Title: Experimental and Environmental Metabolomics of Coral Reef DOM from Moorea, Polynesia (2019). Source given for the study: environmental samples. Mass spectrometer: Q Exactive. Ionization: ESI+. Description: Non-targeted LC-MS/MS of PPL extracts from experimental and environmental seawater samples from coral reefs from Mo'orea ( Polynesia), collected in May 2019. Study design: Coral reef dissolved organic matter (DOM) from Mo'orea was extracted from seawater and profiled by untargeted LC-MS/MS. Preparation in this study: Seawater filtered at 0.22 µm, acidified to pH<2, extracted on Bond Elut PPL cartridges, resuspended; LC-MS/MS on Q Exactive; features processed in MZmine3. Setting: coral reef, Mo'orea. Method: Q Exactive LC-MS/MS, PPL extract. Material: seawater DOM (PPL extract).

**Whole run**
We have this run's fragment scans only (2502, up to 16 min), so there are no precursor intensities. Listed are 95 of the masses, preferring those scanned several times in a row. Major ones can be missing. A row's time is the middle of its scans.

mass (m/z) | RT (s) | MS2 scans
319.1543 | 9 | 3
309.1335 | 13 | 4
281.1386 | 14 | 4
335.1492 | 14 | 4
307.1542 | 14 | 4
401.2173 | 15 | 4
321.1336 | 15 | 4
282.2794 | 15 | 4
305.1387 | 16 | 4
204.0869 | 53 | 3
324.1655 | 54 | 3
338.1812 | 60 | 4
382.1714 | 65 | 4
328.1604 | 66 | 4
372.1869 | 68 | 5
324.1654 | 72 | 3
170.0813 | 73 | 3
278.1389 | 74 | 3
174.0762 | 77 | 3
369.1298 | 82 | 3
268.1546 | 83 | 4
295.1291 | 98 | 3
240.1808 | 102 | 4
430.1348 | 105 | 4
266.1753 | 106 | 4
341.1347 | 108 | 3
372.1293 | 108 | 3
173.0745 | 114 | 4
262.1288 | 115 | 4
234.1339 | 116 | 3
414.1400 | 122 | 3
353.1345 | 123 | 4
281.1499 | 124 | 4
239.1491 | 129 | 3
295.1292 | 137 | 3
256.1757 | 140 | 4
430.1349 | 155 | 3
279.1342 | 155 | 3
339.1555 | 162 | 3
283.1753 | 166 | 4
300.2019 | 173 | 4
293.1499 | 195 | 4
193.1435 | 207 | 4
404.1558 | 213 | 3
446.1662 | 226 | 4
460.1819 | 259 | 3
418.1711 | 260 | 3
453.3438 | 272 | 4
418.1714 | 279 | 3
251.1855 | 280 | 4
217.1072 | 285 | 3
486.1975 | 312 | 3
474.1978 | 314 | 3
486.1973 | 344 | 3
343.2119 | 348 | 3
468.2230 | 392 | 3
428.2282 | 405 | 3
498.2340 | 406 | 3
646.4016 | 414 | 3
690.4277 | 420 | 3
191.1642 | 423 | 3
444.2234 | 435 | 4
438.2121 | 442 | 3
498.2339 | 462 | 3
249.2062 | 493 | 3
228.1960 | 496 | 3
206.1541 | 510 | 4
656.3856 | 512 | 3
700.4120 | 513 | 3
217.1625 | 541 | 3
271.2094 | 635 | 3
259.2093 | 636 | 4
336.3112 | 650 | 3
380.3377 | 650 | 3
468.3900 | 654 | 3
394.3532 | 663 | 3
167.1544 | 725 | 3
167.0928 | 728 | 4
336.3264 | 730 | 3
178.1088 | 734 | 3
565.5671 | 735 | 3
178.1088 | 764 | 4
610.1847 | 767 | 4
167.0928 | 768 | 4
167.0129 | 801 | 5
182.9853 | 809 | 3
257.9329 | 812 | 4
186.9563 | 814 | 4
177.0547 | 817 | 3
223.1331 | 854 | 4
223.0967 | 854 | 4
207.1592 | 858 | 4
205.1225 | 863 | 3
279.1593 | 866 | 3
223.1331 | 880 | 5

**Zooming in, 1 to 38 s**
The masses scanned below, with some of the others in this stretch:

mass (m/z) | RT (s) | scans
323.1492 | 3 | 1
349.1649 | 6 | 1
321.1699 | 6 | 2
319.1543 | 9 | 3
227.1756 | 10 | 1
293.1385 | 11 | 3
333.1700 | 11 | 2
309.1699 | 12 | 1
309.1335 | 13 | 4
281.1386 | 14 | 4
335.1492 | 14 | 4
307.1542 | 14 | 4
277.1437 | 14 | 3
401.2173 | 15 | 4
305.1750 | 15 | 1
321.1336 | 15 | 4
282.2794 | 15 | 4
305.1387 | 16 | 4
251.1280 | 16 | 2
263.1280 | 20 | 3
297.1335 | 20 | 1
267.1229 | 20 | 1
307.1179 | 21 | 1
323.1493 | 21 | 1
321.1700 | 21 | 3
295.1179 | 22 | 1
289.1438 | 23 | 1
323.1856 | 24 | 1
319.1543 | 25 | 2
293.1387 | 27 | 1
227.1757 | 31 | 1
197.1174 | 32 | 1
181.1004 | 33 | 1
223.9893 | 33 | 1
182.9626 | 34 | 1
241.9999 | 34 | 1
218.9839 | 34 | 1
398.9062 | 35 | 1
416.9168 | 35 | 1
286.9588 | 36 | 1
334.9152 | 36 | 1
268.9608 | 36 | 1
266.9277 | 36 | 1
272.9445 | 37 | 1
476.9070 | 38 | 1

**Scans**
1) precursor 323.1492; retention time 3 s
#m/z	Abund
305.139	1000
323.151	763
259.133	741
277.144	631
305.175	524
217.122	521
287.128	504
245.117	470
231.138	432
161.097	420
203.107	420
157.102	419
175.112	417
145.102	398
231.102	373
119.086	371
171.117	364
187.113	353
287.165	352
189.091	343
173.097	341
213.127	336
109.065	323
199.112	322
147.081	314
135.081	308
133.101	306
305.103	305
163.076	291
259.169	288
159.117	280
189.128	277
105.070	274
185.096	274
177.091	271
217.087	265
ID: Likely formula C17H22O6 ([M+H]+, ion C17H23O6+).
Annotated peaks:
  105.070 C8H9+
  109.065 C7H9O+
  119.086 C9H11+
  133.101 C10H13+
  135.081 C9H11O+
  145.102 C11H13+
  147.081 C10H11O+
  157.102 C12H13+
  159.117 C12H15+
  161.097 C11H13O+
  163.076 C10H11O2+
  171.117 C13H15+
  173.097 C12H13O+
  175.112 C12H15O+
  177.091 C11H13O2+
  185.096 C13H13O+
  187.113 C13H15O+
  189.091 C12H13O2+
  189.128 C13H17O+
  199.112 C14H15O+
  203.107 C13H15O2+
  217.087 C13H13O3+
  217.122 C14H17O2+
  231.102 C14H15O3+ (C3H8O3 lost)
  231.138 C15H19O2+ (C2H4O4 lost)
  245.117 C15H17O3+ (C2H6O3 lost)
  259.133 C16H19O3+ (CH2O2 + H2O lost)
  277.144 C16H21O4+ (CH2O2 lost)
  287.128 C17H19O4+ (2 H2O lost)
  305.139 C17H21O5+ (H2O lost)
  323.151 C17H23O6+ (precursor)

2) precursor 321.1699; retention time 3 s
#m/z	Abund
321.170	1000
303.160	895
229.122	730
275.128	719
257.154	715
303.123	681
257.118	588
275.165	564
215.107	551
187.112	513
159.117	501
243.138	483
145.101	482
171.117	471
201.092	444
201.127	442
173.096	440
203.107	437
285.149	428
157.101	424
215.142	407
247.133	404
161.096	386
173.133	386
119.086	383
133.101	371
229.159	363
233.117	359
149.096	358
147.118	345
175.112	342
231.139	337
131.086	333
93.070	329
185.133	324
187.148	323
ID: Likely formula C18H24O5 ([M+H]+, ion C18H25O5+).
Annotated peaks:
  93.070 C7H9+
  119.086 C9H11+
  131.086 C10H11+
  133.101 C10H13+
  145.101 C11H13+
  147.118 C11H15+
  149.096 C10H13O+
  157.101 C12H13+
  159.117 C12H15+
  161.096 C11H13O+
  171.117 C13H15+
  173.096 C12H13O+
  173.133 C13H17+
  175.112 C12H15O+
  185.133 C14H17+
  187.112 C13H15O+
  187.148 C14H19+
  201.092 C13H13O2+
  201.127 C14H17O+
  203.107 C13H15O2+
  215.107 C14H15O2+
  215.142 C15H19O+
  229.122 C15H17O2+ (C3H8O3 lost)
  229.159 C16H21O+ (C2H4O4 lost)
  231.139 C15H19O2+ (C3H6O3 lost)
  233.117 C14H17O3+ (C4H8O2 lost)
  243.138 C16H19O2+ (C2H6O3 lost)
  247.133 C15H19O3+ (C3H6O2 lost)
  257.118 C16H17O3+
  257.154 C17H21O2+ (CH2O2 + H2O lost)
  275.128 C16H19O4+ (C2H6O lost)
  275.165 C17H23O3+ (CH2O2 lost)
  285.149 C18H21O3+ (2 H2O lost)
  303.160 C18H23O4+ (H2O lost)
  321.170 C18H25O5+ (precursor)

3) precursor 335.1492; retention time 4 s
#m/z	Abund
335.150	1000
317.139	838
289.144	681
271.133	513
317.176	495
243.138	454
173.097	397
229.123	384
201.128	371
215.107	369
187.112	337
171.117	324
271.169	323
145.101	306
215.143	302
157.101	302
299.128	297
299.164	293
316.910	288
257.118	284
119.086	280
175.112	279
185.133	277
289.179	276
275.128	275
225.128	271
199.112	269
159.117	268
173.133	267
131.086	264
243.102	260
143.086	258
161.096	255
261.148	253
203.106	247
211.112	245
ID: Likely formula C18H22O6 ([M+H]+, ion C18H23O6+).
Annotated peaks:
  119.086 C9H11+
  131.086 C10H11+
  143.086 C11H11+
  145.101 C11H13+
  157.101 C12H13+
  159.117 C12H15+
  161.096 C11H13O+
  171.117 C13H15+
  173.097 C12H13O+
  173.133 C13H17+
  175.112 C12H15O+
  185.133 C14H17+
  187.112 C13H15O+
  199.112 C14H15O+
  201.128 C14H17O+
  203.106 C13H15O2+
  211.112 C15H15O+
  215.107 C14H15O2+
  215.143 C15H19O+
  225.128 C16H17O+
  229.123 C15H17O2+
  243.102 C15H15O3+ (C3H8O3 lost)
  243.138 C16H19O2+ (C2H4O4 lost)
  257.118 C16H17O3+ (C2H6O3 lost)
  271.133 C17H19O3+ (CH2O2 + H2O lost)
  275.128 C16H19O4+ (C2H4O2 lost)
  289.144 C17H21O4+ (CH2O2 lost)
  299.128 C18H19O4+ (2 H2O lost)
  317.139 C18H21O5+ (H2O lost)
  335.150 C18H23O6+ (precursor)

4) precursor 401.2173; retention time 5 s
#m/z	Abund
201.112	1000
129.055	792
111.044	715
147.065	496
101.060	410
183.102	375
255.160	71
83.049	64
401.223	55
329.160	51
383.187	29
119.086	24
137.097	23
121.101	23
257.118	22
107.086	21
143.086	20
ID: Composition C20H33O8+; not identified further.
Annotated peaks:
  83.049 C5H7O+
  101.060 C5H9O2+
  111.044 C6H7O2+
  129.055 C6H9O3+
  147.065 C6H11O4+
  183.102 C10H15O3+
  201.112 C10H17O4+
  255.160 C14H23O4+
  329.160 C16H25O7+ (C4H8O lost)

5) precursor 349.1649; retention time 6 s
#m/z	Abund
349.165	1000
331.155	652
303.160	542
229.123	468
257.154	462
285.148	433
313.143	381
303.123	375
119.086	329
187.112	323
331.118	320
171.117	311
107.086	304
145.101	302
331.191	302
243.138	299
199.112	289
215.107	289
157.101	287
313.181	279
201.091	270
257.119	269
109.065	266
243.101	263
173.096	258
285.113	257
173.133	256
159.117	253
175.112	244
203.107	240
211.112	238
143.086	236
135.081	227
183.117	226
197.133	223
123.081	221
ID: Composition C19H25O6+; not identified further.
Annotated peaks:
  107.086 C8H11+
  109.065 C7H9O+
  119.086 C9H11+
  123.081 C8H11O+
  135.081 C9H11O+
  143.086 C11H11+
  145.101 C11H13+
  157.101 C12H13+
  159.117 C12H15+
  171.117 C13H15+
  173.096 C12H13O+
  173.133 C13H17+
  175.112 C12H15O+
  183.117 C14H15+
  187.112 C13H15O+
  197.133 C15H17+
  199.112 C14H15O+
  201.091 C13H13O2+
  203.107 C13H15O2+
  211.112 C15H15O+
  215.107 C14H15O2+
  229.123 C15H17O2+
  243.101 C15H15O3+
  243.138 C16H19O2+
  257.154 C17H21O2+ (C2H4O4 lost)
  285.113 C17H17O4+
  285.148 C18H21O3+ (CH2O2 + H2O lost)
  303.123 C17H19O5+ (C2H6O lost)
  303.160 C18H23O4+ (CH2O2 lost)
  313.143 C19H21O4+ (2 H2O lost)
  331.155 C19H23O5+ (H2O lost)
  349.165 C19H25O6+ (precursor)

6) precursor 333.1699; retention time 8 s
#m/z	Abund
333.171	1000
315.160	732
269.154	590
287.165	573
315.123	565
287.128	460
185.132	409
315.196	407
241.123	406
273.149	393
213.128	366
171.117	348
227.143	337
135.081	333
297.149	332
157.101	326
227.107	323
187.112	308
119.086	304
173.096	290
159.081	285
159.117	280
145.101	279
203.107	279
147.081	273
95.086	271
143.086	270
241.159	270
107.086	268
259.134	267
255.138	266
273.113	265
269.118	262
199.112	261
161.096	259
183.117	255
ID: Composition C19H25O5+; not identified further.
Annotated peaks:
  95.086 C7H11+
  107.086 C8H11+
  119.086 C9H11+
  135.081 C9H11O+
  143.086 C11H11+
  145.101 C11H13+
  147.081 C10H11O+
  157.101 C12H13+
  159.081 C11H11O+
  159.117 C12H15+
  161.096 C11H13O+
  171.117 C13H15+
  173.096 C12H13O+
  183.117 C14H15+
  185.132 C14H17+
  187.112 C13H15O+
  199.112 C14H15O+
  203.107 C13H15O2+
  213.128 C15H17O+
  227.107 C15H15O2+
  227.143 C16H19O+
  241.123 C16H17O2+ (C3H8O3 lost)
  241.159 C17H21O+ (C2H4O4 lost)
  255.138 C17H19O2+ (C2H6O3 lost)
  259.134 C16H19O3+ (C3H6O2 lost)
  269.118 C17H17O3+
  269.154 C18H21O2+ (CH2O2 + H2O lost)
  273.113 C16H17O4+ (C3H8O lost)
  273.149 C17H21O3+ (C2H4O2 lost)
  287.128 C17H19O4+ (C2H6O lost)
  287.165 C18H23O3+ (CH2O2 lost)
  297.149 C19H21O3+ (2 H2O lost)
  315.160 C19H23O4+ (H2O lost)
  333.171 C19H25O5+ (precursor)

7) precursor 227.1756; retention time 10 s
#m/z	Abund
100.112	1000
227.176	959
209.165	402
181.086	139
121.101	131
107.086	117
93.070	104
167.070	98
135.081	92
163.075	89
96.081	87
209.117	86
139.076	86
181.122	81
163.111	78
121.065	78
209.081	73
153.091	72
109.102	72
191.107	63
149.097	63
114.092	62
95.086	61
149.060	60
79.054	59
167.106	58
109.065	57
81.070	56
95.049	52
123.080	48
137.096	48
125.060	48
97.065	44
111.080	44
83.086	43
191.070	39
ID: Best ion formula, uncertain: C12H23N2O2+.
Annotated peaks:
  79.054 C6H7+
  81.070 C6H9+
  83.086 C6H11+
  93.070 C7H9+
  95.049 C6H7O+
  95.086 C7H11+
  96.081 C6H10N+
  97.065 C6H9O+
  100.112 C6H14N+
  107.086 C8H11+
  109.065 C7H9O+
  109.102 C8H13+
  111.080 C7H11O+
  114.092 C6H12NO+
  121.065 C8H9O+
  121.101 C9H13+
  123.080 C8H11O+
  125.060 C7H9O2+
  135.081 C9H11O+
  137.096 C9H13O+ (C3H10N2O lost)
  139.076 C8H11O2+ (C4H12N2 lost)
  149.097 C10H13O+
  153.091 C9H13O2+ (C3H10N2 lost)
  163.111 C11H15O+
  167.106 C10H15O2+ (C2H8N2 lost)
  181.122 C11H17O2+ (CH6N2 lost)
  209.165 C12H21N2O+ (H2O lost)
  227.176 C12H23N2O2+ (precursor)

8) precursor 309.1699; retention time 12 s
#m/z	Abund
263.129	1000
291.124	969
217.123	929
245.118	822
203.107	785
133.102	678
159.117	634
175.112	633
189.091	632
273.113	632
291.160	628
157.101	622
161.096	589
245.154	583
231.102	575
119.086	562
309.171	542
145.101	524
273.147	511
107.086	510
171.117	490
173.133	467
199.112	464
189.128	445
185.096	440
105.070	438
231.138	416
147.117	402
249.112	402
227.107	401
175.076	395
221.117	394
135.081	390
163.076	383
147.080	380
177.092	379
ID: Composition C17H25O5+; not identified further.
Annotated peaks:
  105.070 C8H9+
  107.086 C8H11+
  119.086 C9H11+
  133.102 C10H13+
  135.081 C9H11O+
  145.101 C11H13+
  147.080 C10H11O+
  147.117 C11H15+
  157.101 C12H13+
  159.117 C12H15+
  161.096 C11H13O+
  163.076 C10H11O2+
  171.117 C13H15+
  173.133 C13H17+
  175.076 C11H11O2+
  175.112 C12H15O+
  177.092 C11H13O2+
  189.091 C12H13O2+
  189.128 C13H17O+
  199.112 C14H15O+
  203.107 C13H15O2+
  217.123 C14H17O2+ (C3H8O3 lost)
  221.117 C13H17O3+ (C4H8O2 lost)
  227.107 C15H15O2+
  231.102 C14H15O3+
  231.138 C15H19O2+ (C2H6O3 lost)
  245.118 C15H17O3+
  245.154 C16H21O2+ (CH2O2 + H2O lost)
  249.112 C14H17O4+ (C3H8O lost)
  263.129 C15H19O4+ (C2H6O lost)
  291.160 C17H23O4+ (H2O lost)
  309.171 C17H25O5+ (precursor)

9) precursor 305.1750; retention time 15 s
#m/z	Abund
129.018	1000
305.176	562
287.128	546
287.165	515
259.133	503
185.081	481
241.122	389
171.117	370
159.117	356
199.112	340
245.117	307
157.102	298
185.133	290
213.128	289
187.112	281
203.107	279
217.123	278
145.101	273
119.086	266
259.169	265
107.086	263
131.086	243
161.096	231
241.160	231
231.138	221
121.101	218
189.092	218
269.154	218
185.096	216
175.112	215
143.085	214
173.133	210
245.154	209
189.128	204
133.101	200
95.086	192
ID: Composition C18H25O4+; not identified further.
Annotated peaks:
  95.086 C7H11+
  107.086 C8H11+
  119.086 C9H11+
  121.101 C9H13+
  129.018 C5H5O4+
  131.086 C10H11+
  133.101 C10H13+
  143.085 C11H11+
  145.101 C11H13+
  157.102 C12H13+
  159.117 C12H15+
  161.096 C11H13O+
  171.117 C13H15+
  173.133 C13H17+
  175.112 C12H15O+
  185.081 C9H13O4+
  185.096 C13H13O+
  185.133 C14H17+
  187.112 C13H15O+
  189.092 C12H13O2+
  189.128 C13H17O+
  199.112 C14H15O+
  203.107 C13H15O2+
  213.128 C15H17O+ (C3H8O3 lost)
  217.123 C14H17O2+ (C4H8O2 lost)
  231.138 C15H19O2+ (C3H6O2 lost)
  241.122 C16H17O2+
  245.117 C15H17O3+ (C3H8O lost)
  245.154 C16H21O2+ (C2H4O2 lost)
  259.133 C16H19O3+ (C2H6O lost)
  259.169 C17H23O2+ (CH2O2 lost)
  269.154 C18H21O2+ (2 H2O lost)
  287.165 C18H23O3+ (H2O lost)
  305.176 C18H25O4+ (precursor)

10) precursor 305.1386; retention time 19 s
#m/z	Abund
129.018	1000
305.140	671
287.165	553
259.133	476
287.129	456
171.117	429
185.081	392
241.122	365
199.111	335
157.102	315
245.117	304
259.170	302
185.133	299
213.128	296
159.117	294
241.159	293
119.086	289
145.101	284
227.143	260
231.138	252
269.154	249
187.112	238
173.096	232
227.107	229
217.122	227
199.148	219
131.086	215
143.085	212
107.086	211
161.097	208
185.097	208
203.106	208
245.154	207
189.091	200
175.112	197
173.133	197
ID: Composition C17H21O5+; not identified further.
Annotated peaks:
  107.086 C8H11+
  119.086 C9H11+
  129.018 C5H5O4+
  131.086 C10H11+
  143.085 C11H11+
  145.101 C11H13+
  157.102 C12H13+
  159.117 C12H15+
  161.097 C11H13O+
  171.117 C13H15+
  173.096 C12H13O+
  173.133 C13H17+
  175.112 C12H15O+
  185.081 C9H13O4+
  185.097 C13H13O+
  185.133 C14H17+
  187.112 C13H15O+
  189.091 C12H13O2+
  199.111 C14H15O+
  199.148 C15H19+
  203.106 C13H15O2+
  213.128 C15H17O+ (C2H4O4 lost)
  217.122 C14H17O2+ (C3H4O3 lost)
  227.107 C15H15O2+ (C2H6O3 lost)
  227.143 C16H19O+ (CH2O4 lost)
  231.138 C15H19O2+ (C2H2O3 lost)
  241.122 C16H17O2+ (CH2O2 + H2O lost)
  245.117 C15H17O3+ (C2H4O2 lost)
  259.133 C16H19O3+ (CH2O2 lost)
  287.129 C17H19O4+ (H2O lost)
  305.140 C17H21O5+ (precursor)

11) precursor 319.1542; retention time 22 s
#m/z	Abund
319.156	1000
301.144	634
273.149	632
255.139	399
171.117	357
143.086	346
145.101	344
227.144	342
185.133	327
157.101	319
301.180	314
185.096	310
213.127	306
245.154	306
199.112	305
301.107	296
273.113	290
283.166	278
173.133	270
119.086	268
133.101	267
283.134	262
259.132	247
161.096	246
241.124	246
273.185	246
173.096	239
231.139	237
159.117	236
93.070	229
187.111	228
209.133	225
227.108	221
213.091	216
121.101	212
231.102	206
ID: Composition C18H23O5+; not identified further.
Annotated peaks:
  93.070 C7H9+
  119.086 C9H11+
  121.101 C9H13+
  133.101 C10H13+
  143.086 C11H11+
  145.101 C11H13+
  157.101 C12H13+
  159.117 C12H15+
  161.096 C11H13O+
  171.117 C13H15+
  173.096 C12H13O+
  173.133 C13H17+
  185.096 C13H13O+
  185.133 C14H17+
  187.111 C13H15O+
  199.112 C14H15O+
  209.133 C16H17+
  213.091 C14H13O2+
  213.127 C15H17O+
  227.144 C16H19O+ (C2H4O4 lost)
  231.102 C14H15O3+ (C4H8O2 lost)
  231.139 C15H19O2+ (C3H4O3 lost)
  245.154 C16H21O2+ (C2H2O3 lost)
  255.139 C17H19O2+ (CH2O2 + H2O lost)
  273.113 C16H17O4+ (C2H6O lost)
  273.149 C17H21O3+ (CH2O2 lost)
  301.144 C18H21O4+ (H2O lost)
  319.156 C18H23O5+ (precursor)

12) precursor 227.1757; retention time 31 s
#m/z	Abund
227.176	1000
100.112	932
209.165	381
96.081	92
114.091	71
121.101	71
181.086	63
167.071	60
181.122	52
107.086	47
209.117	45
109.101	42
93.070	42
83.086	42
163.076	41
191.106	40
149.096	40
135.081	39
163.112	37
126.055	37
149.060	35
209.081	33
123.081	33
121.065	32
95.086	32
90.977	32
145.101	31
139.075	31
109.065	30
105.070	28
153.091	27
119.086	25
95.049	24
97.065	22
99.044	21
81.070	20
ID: Best ion formula, uncertain: C12H23N2O2+.
Annotated peaks:
  83.086 C6H11+
  93.070 C7H9+
  96.081 C6H10N+
  100.112 C6H14N+
  107.086 C8H11+
  109.101 C8H13+
  114.091 C6H12NO+
  121.101 C9H13+
  126.055 C6H8NO2+
  135.081 C9H11O+
  149.096 C10H13O+
  163.112 C11H15O+
  181.122 C11H17O2+ (CH6N2 lost)
  209.165 C12H21N2O+ (H2O lost)
  227.176 C12H23N2O2+ (precursor)

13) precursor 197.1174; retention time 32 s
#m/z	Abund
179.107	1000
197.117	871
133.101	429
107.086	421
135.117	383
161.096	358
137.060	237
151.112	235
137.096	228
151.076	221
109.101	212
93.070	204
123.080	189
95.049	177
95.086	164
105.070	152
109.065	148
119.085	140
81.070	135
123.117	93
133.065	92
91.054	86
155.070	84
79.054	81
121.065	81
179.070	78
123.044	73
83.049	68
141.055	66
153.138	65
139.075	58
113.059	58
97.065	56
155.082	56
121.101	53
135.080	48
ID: Formula C11H16O3, ion [M+H]+. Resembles Loliolide (CC1(C)CC(O)CC2(C)OC(=O)C=C12) but not peak for peak; possibly an isomer.
Annotated peaks:
  79.054 C6H7+
  81.070 C6H9+
  83.049 C5H7O+
  91.054 C7H7+
  93.070 C7H9+
  95.049 C6H7O+
  95.086 C7H11+
  105.070 C8H9+ (C3H8O3 lost)
  107.086 C8H11+ (C3H6O3 lost)
  109.065 C7H9O+ (C4H8O2 lost)
  109.101 C8H13+ (C3H4O3 lost)
  113.059 C6H9O2+ (C5H8O lost)
  119.085 C9H11+ (C2H6O3 lost)
  121.065 C8H9O+ (C3H8O2 lost)
  123.044 C7H7O2+ (C4H10O lost)
  123.080 C8H11O+ (C3H6O2 lost)
  123.117 C9H15+ (C2H2O3 lost)
  133.101 C10H13+ (CH2O2 + H2O lost)
  135.080 C9H11O+ (C2H6O2 lost)
  135.117 C10H15+ (CH2O3 lost)
  137.060 C8H9O2+ (C3H8O lost)
  137.096 C9H13O+ (C2H4O2 lost)
  151.076 C9H11O2+ (C2H6O lost)
  151.112 C10H15O+ (CH2O2 lost)
  161.096 C11H13O+ (2 H2O lost)
  179.107 C11H15O2+ (H2O lost)
  197.117 C11H17O3+ (precursor)

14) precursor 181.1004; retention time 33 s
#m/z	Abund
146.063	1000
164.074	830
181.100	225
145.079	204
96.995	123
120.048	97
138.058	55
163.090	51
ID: Likely formula C6H16N2O2S ([M+H]+, ion C6H17N2O2S+).
Annotated peaks:
  120.048 C4H10NOS+ (C2H7NO lost)
  138.058 C4H12NO2S+ (C2H5N lost)
  145.079 C6H13N2S+ (2 H2O lost)
  146.063 C6H12NOS+ (H2O + NH3 lost)
  163.090 C6H15N2OS+ (H2O lost)
  164.074 C6H14NO2S+ (NH3 lost)
  181.100 C6H17N2O2S+ (precursor)

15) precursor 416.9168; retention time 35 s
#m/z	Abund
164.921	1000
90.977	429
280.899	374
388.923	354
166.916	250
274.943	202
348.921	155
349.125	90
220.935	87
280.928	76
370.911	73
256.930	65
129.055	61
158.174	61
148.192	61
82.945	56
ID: Likely inorganic or metal-containing ion.

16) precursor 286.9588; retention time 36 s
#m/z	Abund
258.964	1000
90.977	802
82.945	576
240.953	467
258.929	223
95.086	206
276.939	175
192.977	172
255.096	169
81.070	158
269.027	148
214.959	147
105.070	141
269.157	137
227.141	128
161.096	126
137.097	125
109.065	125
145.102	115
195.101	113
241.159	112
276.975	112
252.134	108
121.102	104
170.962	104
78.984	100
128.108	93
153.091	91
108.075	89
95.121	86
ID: Likely inorganic or metal-containing ion. A better scan would help confirm this.

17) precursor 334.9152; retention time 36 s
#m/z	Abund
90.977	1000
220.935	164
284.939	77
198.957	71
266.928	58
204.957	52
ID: Likely inorganic or metal-containing ion.

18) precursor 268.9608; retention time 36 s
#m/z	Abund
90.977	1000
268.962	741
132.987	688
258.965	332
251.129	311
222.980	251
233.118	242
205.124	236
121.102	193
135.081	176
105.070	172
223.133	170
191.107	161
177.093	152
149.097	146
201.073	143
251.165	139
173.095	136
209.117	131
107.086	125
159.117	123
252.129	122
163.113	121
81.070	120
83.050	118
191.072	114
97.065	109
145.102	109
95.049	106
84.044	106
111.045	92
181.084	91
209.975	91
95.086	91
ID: Likely inorganic or metal-containing ion. A better scan would help confirm this.

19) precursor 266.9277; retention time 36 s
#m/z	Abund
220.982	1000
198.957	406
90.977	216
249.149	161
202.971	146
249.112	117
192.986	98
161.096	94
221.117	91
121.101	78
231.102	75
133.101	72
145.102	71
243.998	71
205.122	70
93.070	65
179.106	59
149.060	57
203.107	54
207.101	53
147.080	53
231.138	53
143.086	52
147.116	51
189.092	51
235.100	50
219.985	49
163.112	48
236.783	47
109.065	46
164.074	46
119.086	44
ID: Likely inorganic or metal-containing ion. A better scan would help confirm this.

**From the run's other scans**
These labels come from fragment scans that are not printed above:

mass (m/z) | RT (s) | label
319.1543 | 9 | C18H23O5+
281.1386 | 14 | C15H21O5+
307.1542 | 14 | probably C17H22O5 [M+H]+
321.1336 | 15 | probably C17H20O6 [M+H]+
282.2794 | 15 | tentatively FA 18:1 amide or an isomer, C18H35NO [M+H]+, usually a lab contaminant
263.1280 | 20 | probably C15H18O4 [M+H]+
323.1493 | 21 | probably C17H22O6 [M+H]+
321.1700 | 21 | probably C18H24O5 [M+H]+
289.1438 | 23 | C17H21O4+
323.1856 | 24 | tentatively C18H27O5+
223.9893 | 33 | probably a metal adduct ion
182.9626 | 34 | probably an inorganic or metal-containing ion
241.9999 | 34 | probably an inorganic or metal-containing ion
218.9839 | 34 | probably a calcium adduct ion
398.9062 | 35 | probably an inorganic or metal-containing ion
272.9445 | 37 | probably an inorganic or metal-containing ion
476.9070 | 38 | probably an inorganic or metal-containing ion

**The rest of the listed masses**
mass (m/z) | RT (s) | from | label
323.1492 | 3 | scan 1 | probably C17H22O6 [M+H]+
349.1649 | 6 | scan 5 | C19H25O6+
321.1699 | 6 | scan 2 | probably C18H24O5 [M+H]+
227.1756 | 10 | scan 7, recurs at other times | tentatively C12H23N2O2+ (perhaps background, or a peak's tail)
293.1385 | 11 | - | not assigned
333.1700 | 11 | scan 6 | C19H25O5+
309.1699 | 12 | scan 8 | C17H25O5+
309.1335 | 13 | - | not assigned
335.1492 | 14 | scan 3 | probably C18H22O6 [M+H]+
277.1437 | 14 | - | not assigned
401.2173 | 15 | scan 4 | C20H33O8+
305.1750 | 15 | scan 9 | C18H25O4+
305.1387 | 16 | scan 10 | C17H21O5+
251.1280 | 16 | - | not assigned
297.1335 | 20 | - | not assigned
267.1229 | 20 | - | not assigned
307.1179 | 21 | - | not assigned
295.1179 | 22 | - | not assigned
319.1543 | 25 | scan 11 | C18H23O5+
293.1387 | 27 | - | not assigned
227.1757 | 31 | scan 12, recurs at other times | tentatively C12H23N2O2+ (perhaps background, or a peak's tail)
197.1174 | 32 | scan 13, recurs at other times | tentatively Loliolide or an isomer, C11H16O3 [M+H]+ (perhaps background, or a peak's tail)
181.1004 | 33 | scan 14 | probably C6H16N2O2S [M+H]+
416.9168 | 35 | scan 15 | probably an inorganic or metal-containing ion
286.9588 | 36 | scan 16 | probably an inorganic or metal-containing ion
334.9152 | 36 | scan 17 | probably an inorganic or metal-containing ion
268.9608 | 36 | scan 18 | probably an inorganic or metal-containing ion
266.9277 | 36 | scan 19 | probably an inorganic or metal-containing ion